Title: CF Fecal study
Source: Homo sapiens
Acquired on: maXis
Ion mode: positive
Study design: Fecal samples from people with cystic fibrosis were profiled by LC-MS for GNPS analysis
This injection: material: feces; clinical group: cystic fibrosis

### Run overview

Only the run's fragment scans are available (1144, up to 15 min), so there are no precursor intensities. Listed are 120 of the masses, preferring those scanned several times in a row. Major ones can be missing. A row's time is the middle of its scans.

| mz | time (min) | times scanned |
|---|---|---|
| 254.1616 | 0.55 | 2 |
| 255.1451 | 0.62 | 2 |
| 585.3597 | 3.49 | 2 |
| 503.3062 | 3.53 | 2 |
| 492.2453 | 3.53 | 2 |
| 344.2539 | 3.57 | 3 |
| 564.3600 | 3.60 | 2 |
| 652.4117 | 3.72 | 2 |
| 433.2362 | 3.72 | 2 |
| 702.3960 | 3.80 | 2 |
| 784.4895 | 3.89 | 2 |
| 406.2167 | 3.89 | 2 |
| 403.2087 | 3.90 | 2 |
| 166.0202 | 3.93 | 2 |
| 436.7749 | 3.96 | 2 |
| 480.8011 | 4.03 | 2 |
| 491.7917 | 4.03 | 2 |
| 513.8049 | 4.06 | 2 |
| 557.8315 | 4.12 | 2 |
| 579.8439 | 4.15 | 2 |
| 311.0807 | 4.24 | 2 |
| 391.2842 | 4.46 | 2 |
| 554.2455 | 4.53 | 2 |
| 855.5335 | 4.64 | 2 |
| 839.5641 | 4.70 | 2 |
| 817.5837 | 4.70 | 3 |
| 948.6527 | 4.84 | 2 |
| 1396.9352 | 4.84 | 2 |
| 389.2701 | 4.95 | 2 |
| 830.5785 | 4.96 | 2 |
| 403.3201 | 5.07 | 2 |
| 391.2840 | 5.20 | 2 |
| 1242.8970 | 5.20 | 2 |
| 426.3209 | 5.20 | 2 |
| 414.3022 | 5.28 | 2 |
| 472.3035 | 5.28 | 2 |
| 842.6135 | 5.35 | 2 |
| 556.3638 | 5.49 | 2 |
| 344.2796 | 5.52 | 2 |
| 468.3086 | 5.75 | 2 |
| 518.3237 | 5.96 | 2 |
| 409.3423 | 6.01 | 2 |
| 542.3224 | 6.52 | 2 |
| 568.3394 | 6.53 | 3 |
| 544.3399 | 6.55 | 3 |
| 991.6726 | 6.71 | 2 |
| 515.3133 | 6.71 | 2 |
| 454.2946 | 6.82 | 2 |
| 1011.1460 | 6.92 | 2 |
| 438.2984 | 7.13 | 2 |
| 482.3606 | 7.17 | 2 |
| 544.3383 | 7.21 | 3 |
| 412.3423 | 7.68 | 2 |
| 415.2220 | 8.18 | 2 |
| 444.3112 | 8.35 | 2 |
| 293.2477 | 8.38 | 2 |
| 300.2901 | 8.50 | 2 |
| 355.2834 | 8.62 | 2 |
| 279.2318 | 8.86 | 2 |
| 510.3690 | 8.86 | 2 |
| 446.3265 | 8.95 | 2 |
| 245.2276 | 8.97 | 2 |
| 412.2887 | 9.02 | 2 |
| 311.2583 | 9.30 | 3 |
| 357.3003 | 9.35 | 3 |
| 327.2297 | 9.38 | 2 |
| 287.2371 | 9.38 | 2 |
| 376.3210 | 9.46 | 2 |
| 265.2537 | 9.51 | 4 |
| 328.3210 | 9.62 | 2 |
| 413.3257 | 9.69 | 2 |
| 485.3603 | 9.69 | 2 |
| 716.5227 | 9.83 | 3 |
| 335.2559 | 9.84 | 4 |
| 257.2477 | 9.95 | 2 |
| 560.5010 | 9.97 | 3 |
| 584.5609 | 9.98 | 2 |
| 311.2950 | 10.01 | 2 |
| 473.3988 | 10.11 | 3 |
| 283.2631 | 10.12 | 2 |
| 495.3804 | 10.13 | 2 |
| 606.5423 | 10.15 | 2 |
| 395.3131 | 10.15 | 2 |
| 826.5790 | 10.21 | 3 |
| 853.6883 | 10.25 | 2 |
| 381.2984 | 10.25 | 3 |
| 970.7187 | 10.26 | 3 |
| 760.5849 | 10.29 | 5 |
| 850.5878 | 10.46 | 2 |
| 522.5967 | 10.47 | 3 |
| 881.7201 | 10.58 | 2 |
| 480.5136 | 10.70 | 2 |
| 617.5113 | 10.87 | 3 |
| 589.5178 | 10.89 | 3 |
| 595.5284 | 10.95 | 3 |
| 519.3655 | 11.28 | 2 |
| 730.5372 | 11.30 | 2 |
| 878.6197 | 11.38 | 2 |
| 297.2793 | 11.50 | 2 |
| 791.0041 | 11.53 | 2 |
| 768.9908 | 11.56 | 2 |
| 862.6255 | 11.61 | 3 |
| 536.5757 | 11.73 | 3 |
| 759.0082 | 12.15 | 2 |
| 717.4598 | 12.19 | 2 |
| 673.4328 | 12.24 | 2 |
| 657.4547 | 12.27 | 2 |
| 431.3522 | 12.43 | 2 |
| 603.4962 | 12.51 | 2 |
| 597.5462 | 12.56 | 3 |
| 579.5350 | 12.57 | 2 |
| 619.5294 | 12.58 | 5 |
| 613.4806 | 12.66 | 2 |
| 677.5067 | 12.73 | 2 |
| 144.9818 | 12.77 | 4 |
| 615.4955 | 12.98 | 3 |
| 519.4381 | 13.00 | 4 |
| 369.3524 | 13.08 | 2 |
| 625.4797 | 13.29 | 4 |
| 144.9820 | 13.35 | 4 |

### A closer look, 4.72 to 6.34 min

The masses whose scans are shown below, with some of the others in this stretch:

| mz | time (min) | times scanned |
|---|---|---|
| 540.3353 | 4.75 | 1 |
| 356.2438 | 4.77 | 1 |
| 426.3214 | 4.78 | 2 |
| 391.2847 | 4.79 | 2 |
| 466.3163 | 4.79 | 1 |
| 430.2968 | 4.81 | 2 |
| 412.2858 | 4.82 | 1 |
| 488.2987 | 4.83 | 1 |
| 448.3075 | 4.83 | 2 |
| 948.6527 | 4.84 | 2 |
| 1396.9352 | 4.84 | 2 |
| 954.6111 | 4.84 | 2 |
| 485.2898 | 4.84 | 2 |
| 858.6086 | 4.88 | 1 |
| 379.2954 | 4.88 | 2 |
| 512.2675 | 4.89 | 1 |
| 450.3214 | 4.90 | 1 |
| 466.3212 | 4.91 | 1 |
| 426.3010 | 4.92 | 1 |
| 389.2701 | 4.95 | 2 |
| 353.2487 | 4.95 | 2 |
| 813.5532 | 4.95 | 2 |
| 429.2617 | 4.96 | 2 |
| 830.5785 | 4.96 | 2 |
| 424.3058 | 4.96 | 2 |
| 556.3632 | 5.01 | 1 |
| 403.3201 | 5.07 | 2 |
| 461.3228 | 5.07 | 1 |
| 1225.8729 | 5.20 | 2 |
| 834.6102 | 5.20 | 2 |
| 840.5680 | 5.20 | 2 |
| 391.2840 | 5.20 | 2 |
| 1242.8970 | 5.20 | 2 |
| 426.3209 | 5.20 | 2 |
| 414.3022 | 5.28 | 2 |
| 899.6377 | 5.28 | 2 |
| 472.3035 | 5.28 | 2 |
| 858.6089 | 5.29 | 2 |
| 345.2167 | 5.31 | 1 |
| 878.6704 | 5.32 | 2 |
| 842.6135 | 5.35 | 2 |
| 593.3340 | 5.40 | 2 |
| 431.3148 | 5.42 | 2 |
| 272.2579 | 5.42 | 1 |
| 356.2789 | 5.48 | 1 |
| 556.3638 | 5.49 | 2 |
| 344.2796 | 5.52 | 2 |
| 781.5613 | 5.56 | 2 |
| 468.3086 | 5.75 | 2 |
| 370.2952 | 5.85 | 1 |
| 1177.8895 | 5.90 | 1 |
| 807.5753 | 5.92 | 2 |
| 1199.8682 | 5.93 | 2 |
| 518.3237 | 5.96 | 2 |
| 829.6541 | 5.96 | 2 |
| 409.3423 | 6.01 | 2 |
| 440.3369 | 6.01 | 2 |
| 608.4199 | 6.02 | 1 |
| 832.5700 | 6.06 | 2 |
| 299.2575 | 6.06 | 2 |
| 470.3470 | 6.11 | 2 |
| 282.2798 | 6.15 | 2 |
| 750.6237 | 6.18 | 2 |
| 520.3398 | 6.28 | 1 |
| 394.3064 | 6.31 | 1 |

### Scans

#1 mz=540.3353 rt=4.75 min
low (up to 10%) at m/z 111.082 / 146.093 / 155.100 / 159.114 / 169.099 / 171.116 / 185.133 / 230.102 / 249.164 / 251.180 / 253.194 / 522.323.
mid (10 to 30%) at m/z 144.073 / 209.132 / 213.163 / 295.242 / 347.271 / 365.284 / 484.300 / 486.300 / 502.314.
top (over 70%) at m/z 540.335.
Ion formula probably C29H50NO6S+. The call may need more than this one scan.
Assigned peaks:
540.335: C29H50NO6S+ precursor
522.323: C29H48NO5S+
365.284: C26H37O+
347.271: C26H35+
295.242: C22H31+
253.194: C19H25+
249.164: C19H21+
230.102: C10H16NO5+
213.163: C16H21+
209.132: C16H17+
171.116: C13H15+
Possible structures for C29H51NO7S [M+H-H2O]+ (probability):
CC(CCCC(C)C1CCC2C3C(O)CC4CC(O)CCC4(C)C3CC(O)C12C)C(=O)NCCS(=O)(=O)O (0.12)
not listed (0.88)

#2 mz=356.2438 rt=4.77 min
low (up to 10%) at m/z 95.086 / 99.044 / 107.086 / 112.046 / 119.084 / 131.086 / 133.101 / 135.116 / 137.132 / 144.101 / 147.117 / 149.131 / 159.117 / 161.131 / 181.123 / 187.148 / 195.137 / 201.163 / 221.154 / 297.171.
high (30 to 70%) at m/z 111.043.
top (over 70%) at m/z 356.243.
Ion formula probably C19H34NO5+.
Assigned peaks:
356.243: C19H34NO5+ precursor
221.154: C14H21O2+
195.137: C12H19O2+
187.148: C14H19+
161.131: C12H17+
159.117: C12H15+
147.117: C11H15+
144.101: C7H14NO2+
137.132: C10H17+
135.116: C10H15+
133.101: C10H13+
131.086: C10H11+
111.043: C6H7O2+
99.044: C5H7O2+
95.086: C7H11+

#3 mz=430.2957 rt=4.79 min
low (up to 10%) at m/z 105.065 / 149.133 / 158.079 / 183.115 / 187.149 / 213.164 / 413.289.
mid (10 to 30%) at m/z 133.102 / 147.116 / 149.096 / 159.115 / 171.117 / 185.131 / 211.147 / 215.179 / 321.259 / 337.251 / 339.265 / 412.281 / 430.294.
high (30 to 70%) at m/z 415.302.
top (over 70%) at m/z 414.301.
The ion is C26H40NO4+.

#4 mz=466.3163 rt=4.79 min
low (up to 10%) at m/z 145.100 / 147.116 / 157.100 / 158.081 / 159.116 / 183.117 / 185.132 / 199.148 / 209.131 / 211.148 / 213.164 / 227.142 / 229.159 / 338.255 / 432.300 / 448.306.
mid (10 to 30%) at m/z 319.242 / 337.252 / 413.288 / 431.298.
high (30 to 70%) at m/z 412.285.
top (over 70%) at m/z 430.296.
Level 2: glycocholic acid | C26H43NO6 | [M+H]+ | CC(CCC(=O)NCC(=O)O)C1CCC2C3C(O)CC4CC(O)CCC4(C)C3CC(O)C12C. Compound class: Lipids and lipid-like molecules / Steroids and steroid derivatives.
Assigned peaks:
448.306: C26H42NO5+
430.296: C26H40NO4+
412.285: C26H38NO3+
337.252: C24H33O+
319.242: C24H31+
229.159: C16H21O+
227.142: C16H19O+
213.164: C16H21+
211.148: C16H19+
209.131: C16H17+
199.148: C15H19+
185.132: C14H17+
183.117: C14H15+
159.116: C12H15+
158.081: C7H12NO3+ (*C(C)CCC(=O)NCC(=O)O)
157.100: C12H13+

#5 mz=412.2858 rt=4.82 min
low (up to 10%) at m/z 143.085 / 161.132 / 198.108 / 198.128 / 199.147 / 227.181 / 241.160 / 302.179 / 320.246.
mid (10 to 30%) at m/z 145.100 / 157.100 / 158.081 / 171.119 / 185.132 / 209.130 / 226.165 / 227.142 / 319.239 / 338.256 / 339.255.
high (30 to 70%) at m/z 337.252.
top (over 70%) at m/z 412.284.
The ion is C26H38NO3+. Possibly formed in the source.

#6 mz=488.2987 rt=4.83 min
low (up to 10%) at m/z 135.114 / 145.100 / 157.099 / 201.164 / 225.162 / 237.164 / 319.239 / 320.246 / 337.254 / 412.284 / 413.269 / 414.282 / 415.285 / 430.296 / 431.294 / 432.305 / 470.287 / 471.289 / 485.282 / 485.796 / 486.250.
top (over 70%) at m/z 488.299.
Comes out with scan 4, and together they fit one molecule, C26H43NO6, as [M+H]+ there and [M+Na]+ here. So this ion is probably C26H43NNaO6+.
Assigned peaks:
488.299: C26H43NNaO6+ precursor
470.287: C26H41NNaO5+
430.296: C26H40NO4+
413.269: C26H37O4+
412.284: C26H38NO3+
337.254: C24H33O+
237.164: C18H21+
201.164: C15H21+
145.100: C11H13+
Possible structures for C26H43NO6 [M+Na]+ (probability):
CC(CCC(=O)NCC(=O)O)C1CCC2C3(O)CCC4CC(O)CCC4(C)C3CC(O)C12C (0.07)
glycocholic acid, CC(CCC(=O)NCC(=O)O)C1CCC2C3C(O)CC4CC(O)CCC4(C)C3CC(O)C12C (0.06)
CC(CCC(=O)NCC(=O)O)C1CCC2C3CC(O)C4CC(O)CCC4(C)C3CC(O)C12C (0.04)
not listed (0.83)

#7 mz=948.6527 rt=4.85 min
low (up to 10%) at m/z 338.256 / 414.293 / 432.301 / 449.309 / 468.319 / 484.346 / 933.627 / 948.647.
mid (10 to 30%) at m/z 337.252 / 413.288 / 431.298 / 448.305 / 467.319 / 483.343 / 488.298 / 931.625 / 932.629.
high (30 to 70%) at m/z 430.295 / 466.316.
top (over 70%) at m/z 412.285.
Elutes with scan 4, and together they fit one molecule, C26H43NO6, as [M+H]+ there and [2M+NH4]+ here. [2M+NH4]+ of C26H43NO6; probably glycocholic acid, CC(CCC(=O)NCC(=O)O)C1CCC2C3C(O)CC4CC(O)CCC4(C)C3CC(O)C12C or a near isomer. Class: Steroids and steroid derivatives. This ion alone may not settle the call.
Assigned peaks:
948.647: C52H90N3O12+ precursor
932.629: C52H88N2O12+•
931.625: C52H87N2O12+
483.343: C26H47N2O6+
466.316: C26H44NO6+
448.305: C26H42NO5+
430.295: C26H40NO4+
412.285: C26H38NO3+
337.252: C24H33O+

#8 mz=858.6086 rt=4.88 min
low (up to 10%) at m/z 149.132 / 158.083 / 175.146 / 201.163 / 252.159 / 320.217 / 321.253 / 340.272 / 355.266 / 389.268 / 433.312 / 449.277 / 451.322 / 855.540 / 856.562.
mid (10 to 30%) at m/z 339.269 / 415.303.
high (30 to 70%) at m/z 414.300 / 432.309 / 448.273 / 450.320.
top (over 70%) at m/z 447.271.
Ion formula probably C50H84NO10+. This ion alone may not settle the call.
Assigned peaks:
450.320: C26H44NO5+
447.271: C26H39O6+
432.309: C26H42NO4+
414.300: C26H40NO3+
389.268: C24H37O4+
339.269: C24H35O+
252.159: C14H22NO3+
201.163: C15H21+
149.132: C11H17+

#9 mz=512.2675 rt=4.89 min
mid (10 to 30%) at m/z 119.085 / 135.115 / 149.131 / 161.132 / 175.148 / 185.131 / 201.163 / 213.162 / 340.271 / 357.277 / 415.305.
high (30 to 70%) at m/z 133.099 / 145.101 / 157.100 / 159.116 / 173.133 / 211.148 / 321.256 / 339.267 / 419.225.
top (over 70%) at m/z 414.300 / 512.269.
Ion formula probably C26H42NO7S+. Class: Steroids and steroid derivatives.
Assigned peaks:
512.269: C26H42NO7S+ precursor
419.225: C24H35O4S+
414.300: C26H40NO3+
357.277: C24H37O2+
339.267: C24H35O+
321.256: C24H33+
213.162: C16H21+
211.148: C16H19+
201.163: C15H21+
175.148: C13H19+
161.132: C12H17+
159.116: C12H15+
157.100: C12H13+
149.131: C11H17+
145.101: C11H13+
119.085: C9H11+
Possible structures (probability):
CC(CCC(=O)NCC(=O)O)C1CCC2C3CC=C4CC(OS(=O)(=O)O)CCC4(C)C3CCC12C as [M+H]+ (0.15)
glycodeoxycholic acid 3-sulfate, CC(CCC(=O)NCC(=O)O)C1CCC2C3CCC4CC(OS(=O)(=O)O)CCC4(C)C3CC(O)C12C as [M+H-H2O]+ (0.08)
CC(CCC(=O)NCC(=O)O)C1CCC2C3C(O)CC4CC(OS(=O)(=O)O)CCC4(C)C3CCC12C as [M+H-H2O]+ (0.05)
not listed (0.72)

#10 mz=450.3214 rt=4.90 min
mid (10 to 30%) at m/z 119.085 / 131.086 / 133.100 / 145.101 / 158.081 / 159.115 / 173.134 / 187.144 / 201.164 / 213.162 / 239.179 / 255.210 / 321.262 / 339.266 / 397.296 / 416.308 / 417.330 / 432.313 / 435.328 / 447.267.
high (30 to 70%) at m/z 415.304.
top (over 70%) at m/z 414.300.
Tentatively glycodeoxycholic acid, CC(CCC(=O)NCC(=O)O)C1CCC2C3CCC4CC(O)CCC4(C)C3CC(O)C12C (C26H43NO5, [M+H]+). Class: Steroids and steroid derivatives.
Assigned peaks:
414.300: C26H40NO3+
339.266: C24H35O+
321.262: C17H37O5+
255.210: C19H27+
239.179: C18H23+
213.162: C16H21+
201.164: C15H21+
158.081: C7H12NO3+
145.101: C11H13+
133.100: C10H13+
131.086: C10H11+
119.085: C9H11+
Possible structures for C26H43NO5 [M+H]+ (probability):
glycodeoxycholic acid, CC(CCC(=O)NCC(=O)O)C1CCC2C3CCC4CC(O)CCC4(C)C3CC(O)C12C (0.58)
Glycohyodeoxycholic acid, CC(CCC(=O)NCC(=O)O)C1CCC2C3CC(O)C4CC(O)CCC4(C)C3CCC12C (0.05)
not listed (0.37)

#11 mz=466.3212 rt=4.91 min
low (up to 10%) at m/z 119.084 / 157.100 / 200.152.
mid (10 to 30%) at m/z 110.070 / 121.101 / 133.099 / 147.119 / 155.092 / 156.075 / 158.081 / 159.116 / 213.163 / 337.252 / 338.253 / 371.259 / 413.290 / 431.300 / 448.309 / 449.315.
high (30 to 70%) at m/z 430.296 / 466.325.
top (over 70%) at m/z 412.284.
Mass differences fit H2O to 448.309. Low-mass fragments fit 159.116 C12H15+, 121.101 C9H13+, 110.070 C5H8N3+. No confident formula. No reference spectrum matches.

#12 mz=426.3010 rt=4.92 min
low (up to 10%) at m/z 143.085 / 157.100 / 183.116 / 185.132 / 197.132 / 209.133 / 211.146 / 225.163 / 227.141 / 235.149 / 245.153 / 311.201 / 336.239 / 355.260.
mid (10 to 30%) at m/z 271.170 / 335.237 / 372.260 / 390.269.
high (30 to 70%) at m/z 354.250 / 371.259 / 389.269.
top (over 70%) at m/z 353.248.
Ion formula probably C27H40NO3+.
Assigned peaks:
389.269: C27H35NO+•
355.260: C24H35O2+
353.248: C24H33O2+
335.237: C24H31O+
311.201: C21H27O2+
245.153: C16H21O2+
235.149: C18H19+
227.141: C16H19O+
225.163: C17H21+
209.133: C16H17+
197.132: C15H17+
185.132: C14H17+
183.116: C14H15+
157.100: C12H13+
143.085: C11H11+

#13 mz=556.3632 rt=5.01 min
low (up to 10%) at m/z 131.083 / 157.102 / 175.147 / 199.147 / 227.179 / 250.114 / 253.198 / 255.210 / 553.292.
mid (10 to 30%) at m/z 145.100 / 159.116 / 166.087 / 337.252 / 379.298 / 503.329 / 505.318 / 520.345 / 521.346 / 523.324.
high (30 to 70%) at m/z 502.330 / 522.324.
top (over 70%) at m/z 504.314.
The ion is C33H50NO6+.

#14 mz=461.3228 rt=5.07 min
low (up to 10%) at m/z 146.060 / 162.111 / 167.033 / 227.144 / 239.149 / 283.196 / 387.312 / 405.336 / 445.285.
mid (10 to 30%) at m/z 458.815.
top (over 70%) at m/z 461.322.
Ion formula probably C26H46NaO5+. This ion alone may not settle the call.

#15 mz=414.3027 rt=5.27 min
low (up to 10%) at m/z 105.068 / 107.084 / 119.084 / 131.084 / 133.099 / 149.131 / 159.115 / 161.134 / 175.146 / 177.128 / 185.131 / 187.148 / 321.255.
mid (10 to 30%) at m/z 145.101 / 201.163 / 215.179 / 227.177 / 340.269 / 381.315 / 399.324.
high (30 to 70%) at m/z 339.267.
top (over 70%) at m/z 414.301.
The ion is C26H40NO3+. Possibly formed in the source.

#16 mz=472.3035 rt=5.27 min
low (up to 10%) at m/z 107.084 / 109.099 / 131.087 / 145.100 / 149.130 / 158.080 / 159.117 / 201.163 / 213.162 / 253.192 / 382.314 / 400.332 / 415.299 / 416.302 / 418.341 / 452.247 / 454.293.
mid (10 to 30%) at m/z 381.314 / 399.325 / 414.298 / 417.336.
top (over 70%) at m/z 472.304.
The ion is C26H43NNaO5+. This ion alone may not settle the call.

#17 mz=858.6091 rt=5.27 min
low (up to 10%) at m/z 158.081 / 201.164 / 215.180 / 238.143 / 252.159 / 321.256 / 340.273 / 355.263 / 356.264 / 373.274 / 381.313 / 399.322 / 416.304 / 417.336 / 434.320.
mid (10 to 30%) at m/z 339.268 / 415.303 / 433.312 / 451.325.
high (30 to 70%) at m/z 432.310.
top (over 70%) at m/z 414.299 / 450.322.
Ion formula probably C50H84NO10+. This ion alone may not settle the call.
Assigned peaks:
450.322: C26H44NO5+
432.310: C26H42NO4+
417.336: C27H45O3+
414.299: C26H40NO3+
381.313: C27H41O+
373.274: C24H37O3+
355.263: C24H35O2+
339.268: C24H35O+
321.256: C24H33+
201.164: C15H21+
158.081: C7H12NO3+

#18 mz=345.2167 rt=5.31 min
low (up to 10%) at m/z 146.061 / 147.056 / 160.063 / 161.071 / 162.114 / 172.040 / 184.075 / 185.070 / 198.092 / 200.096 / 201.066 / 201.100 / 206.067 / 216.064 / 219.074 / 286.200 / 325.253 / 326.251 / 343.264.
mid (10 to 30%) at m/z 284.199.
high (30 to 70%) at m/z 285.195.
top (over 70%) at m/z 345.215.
Likely formula C20H28N2O3 ([M+H]+, ion C20H29N2O3+).
Assigned peaks:
345.215: C20H29N2O3+ precursor
285.195: C18H25N2O+
284.199: C19H26NO+
216.064: C12H10NO3+
206.067: C10H10N2O3+•
201.066: C11H9N2O2+
185.070: C11H9N2O+
184.075: C12H10NO+
172.040: C10H6NO2+
162.114: C10H14N2+•
161.071: C9H9N2O+
160.063: C9H8N2O+•
147.056: C8H7N2O+
146.061: C9H8NO+

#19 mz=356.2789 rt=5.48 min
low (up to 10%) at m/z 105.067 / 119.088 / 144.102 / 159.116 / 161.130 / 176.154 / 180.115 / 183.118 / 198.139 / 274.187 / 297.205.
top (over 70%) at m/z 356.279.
Ion formula probably C20H38NO4+.

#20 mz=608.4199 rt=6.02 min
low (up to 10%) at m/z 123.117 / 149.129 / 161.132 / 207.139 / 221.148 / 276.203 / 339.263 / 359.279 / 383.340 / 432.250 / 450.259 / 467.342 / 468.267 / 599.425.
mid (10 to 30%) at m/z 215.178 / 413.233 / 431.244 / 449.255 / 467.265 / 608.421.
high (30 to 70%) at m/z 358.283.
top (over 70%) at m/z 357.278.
Low-mass fragments fit 161.132 C12H17+, 123.117 C9H15+. No confident formula. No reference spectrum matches.

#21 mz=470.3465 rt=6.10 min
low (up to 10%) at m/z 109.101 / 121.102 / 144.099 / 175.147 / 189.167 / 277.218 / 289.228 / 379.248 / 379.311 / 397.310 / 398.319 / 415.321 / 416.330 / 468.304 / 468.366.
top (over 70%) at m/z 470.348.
Ion formula probably C26H48NO6+. A better scan would help confirm this.

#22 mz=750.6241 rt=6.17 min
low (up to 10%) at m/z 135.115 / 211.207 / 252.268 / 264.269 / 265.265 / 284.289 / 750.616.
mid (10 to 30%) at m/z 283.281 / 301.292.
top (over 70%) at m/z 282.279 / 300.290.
Tentative formulas, best first: C45H84NO7+, score 0.45. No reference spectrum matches.

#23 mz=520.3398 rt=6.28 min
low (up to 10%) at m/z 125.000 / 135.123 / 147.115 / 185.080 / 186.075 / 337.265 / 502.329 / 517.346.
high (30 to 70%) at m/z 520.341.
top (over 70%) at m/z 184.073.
Likely formula C26H50NO7P ([M+H]+, ion C26H51NO7P+). Class: Glycerophospholipids.
Assigned peaks:
520.341: C26H51NO7P+ precursor
185.080: C9H13O4+
184.073: C5H15NO4P+
125.000: C2H6O4P+

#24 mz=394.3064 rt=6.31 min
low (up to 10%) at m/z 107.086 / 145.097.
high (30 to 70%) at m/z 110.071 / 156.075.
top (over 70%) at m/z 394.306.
The ion is C22H40N3O3+. Class: Carboxylic acids and derivatives.
Assigned peaks:
394.306: C22H40N3O3+ precursor
145.097: C6H13N2O2+
110.071: C5H8N3+
107.086: C8H11+

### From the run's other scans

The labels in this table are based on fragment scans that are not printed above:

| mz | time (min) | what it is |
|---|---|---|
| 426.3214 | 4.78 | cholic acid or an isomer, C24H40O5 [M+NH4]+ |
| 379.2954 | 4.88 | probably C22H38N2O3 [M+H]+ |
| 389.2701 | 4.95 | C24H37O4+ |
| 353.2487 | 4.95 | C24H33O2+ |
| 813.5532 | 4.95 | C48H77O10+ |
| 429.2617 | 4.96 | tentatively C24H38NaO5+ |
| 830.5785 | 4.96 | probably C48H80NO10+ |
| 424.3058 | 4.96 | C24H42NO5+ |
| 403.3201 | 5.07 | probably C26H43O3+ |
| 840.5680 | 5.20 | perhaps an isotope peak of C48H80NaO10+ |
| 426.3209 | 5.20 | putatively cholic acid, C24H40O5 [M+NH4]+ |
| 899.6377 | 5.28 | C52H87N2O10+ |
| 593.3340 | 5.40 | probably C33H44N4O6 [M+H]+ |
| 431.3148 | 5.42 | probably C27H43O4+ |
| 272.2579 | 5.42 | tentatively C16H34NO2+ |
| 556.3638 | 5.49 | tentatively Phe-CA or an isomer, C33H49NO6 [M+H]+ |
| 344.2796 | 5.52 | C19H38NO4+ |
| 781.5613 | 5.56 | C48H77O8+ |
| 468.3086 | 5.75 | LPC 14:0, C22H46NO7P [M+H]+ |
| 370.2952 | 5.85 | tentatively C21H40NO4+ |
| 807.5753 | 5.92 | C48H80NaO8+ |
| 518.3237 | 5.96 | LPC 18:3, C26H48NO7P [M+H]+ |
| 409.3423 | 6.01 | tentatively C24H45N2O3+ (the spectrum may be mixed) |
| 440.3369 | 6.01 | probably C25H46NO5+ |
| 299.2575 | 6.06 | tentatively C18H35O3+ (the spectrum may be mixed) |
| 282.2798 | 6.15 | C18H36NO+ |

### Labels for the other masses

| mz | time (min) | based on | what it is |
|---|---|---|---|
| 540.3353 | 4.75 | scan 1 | tentatively C29H50NO6S+ |
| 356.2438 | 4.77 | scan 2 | tentatively C19H34NO5+ |
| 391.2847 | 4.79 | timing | probably [M+H-H2O]+ of the molecule that gives 426.3214 (cholic acid or an isomer) |
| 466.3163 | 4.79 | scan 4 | putatively glycocholic acid, C26H43NO6 [M+H]+ |
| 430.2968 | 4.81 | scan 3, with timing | probably [M+H-2H2O]+ of the molecule that gives 466.3163 (putatively glycocholic acid) |
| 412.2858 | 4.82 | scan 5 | probably C26H38NO3+ |
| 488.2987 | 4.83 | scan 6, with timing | probably [M+Na]+ of the molecule that gives 466.3163 (putatively glycocholic acid) |
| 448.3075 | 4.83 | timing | probably [M+H-H2O]+ of the molecule that gives 466.3163 (putatively glycocholic acid) |
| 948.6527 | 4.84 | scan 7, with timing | probably [2M+NH4]+ of the molecule that gives 466.3163 (putatively glycocholic acid) |
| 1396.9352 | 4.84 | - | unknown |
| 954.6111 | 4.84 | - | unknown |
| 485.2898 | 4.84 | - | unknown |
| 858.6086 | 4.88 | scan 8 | tentatively C50H84NO10+ |
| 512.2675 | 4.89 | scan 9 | tentatively C26H42NO7S+ |
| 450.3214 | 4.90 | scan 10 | tentatively glycodeoxycholic acid, C26H43NO5 [M+H]+ |
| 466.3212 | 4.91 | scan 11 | unknown |
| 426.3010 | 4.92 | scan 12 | tentatively C27H40NO3+ |
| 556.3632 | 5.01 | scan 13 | probably C33H50NO6+ |
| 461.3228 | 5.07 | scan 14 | tentatively C26H46NaO5+ |
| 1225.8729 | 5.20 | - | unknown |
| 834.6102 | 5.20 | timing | probably [2M+NH4]+ of the molecule that gives 426.3209 (putatively cholic acid) |
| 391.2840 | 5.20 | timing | probably [M+H-H2O]+ of the molecule that gives 426.3209 (putatively cholic acid) |
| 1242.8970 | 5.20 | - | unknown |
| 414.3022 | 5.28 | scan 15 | probably C26H40NO3+ |
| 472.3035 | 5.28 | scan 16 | probably C26H43NNaO5+ |
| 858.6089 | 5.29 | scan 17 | tentatively C50H84NO10+ |
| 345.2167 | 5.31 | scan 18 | probably C20H28N2O3 [M+H]+ |
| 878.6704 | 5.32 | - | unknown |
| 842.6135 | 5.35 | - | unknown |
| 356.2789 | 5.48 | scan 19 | tentatively C20H38NO4+ |
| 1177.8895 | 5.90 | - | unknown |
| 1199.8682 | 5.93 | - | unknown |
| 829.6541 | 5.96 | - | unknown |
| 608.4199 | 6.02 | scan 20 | unknown |
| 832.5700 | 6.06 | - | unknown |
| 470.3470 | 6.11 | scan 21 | tentatively C26H48NO6+ |
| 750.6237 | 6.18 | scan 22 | unknown |
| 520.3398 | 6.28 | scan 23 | probably C26H50NO7P [M+H]+ |
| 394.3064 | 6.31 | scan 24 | C22H40N3O3+ |

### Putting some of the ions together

- At 4.78 min, 2 masses probably come from one molecule, cholic acid or an isomer (C24H40O5): 426.3214 [M+NH4]+ and 391.2847 [M+H-H2O]+.
- At 4.79 min, 5 masses probably come from one molecule, putatively glycocholic acid (C26H43NO6): 466.3163 [M+H]+, 488.2987 [M+Na]+, 448.3075 [M+H-H2O]+, 430.2968 [M+H-2H2O]+ and 948.6527 [2M+NH4]+.
- At 5.20 min, 3 masses probably come from one molecule, putatively cholic acid (C24H40O5): 426.3209 [M+NH4]+, 391.2840 [M+H-H2O]+ and 834.6102 [2M+NH4]+.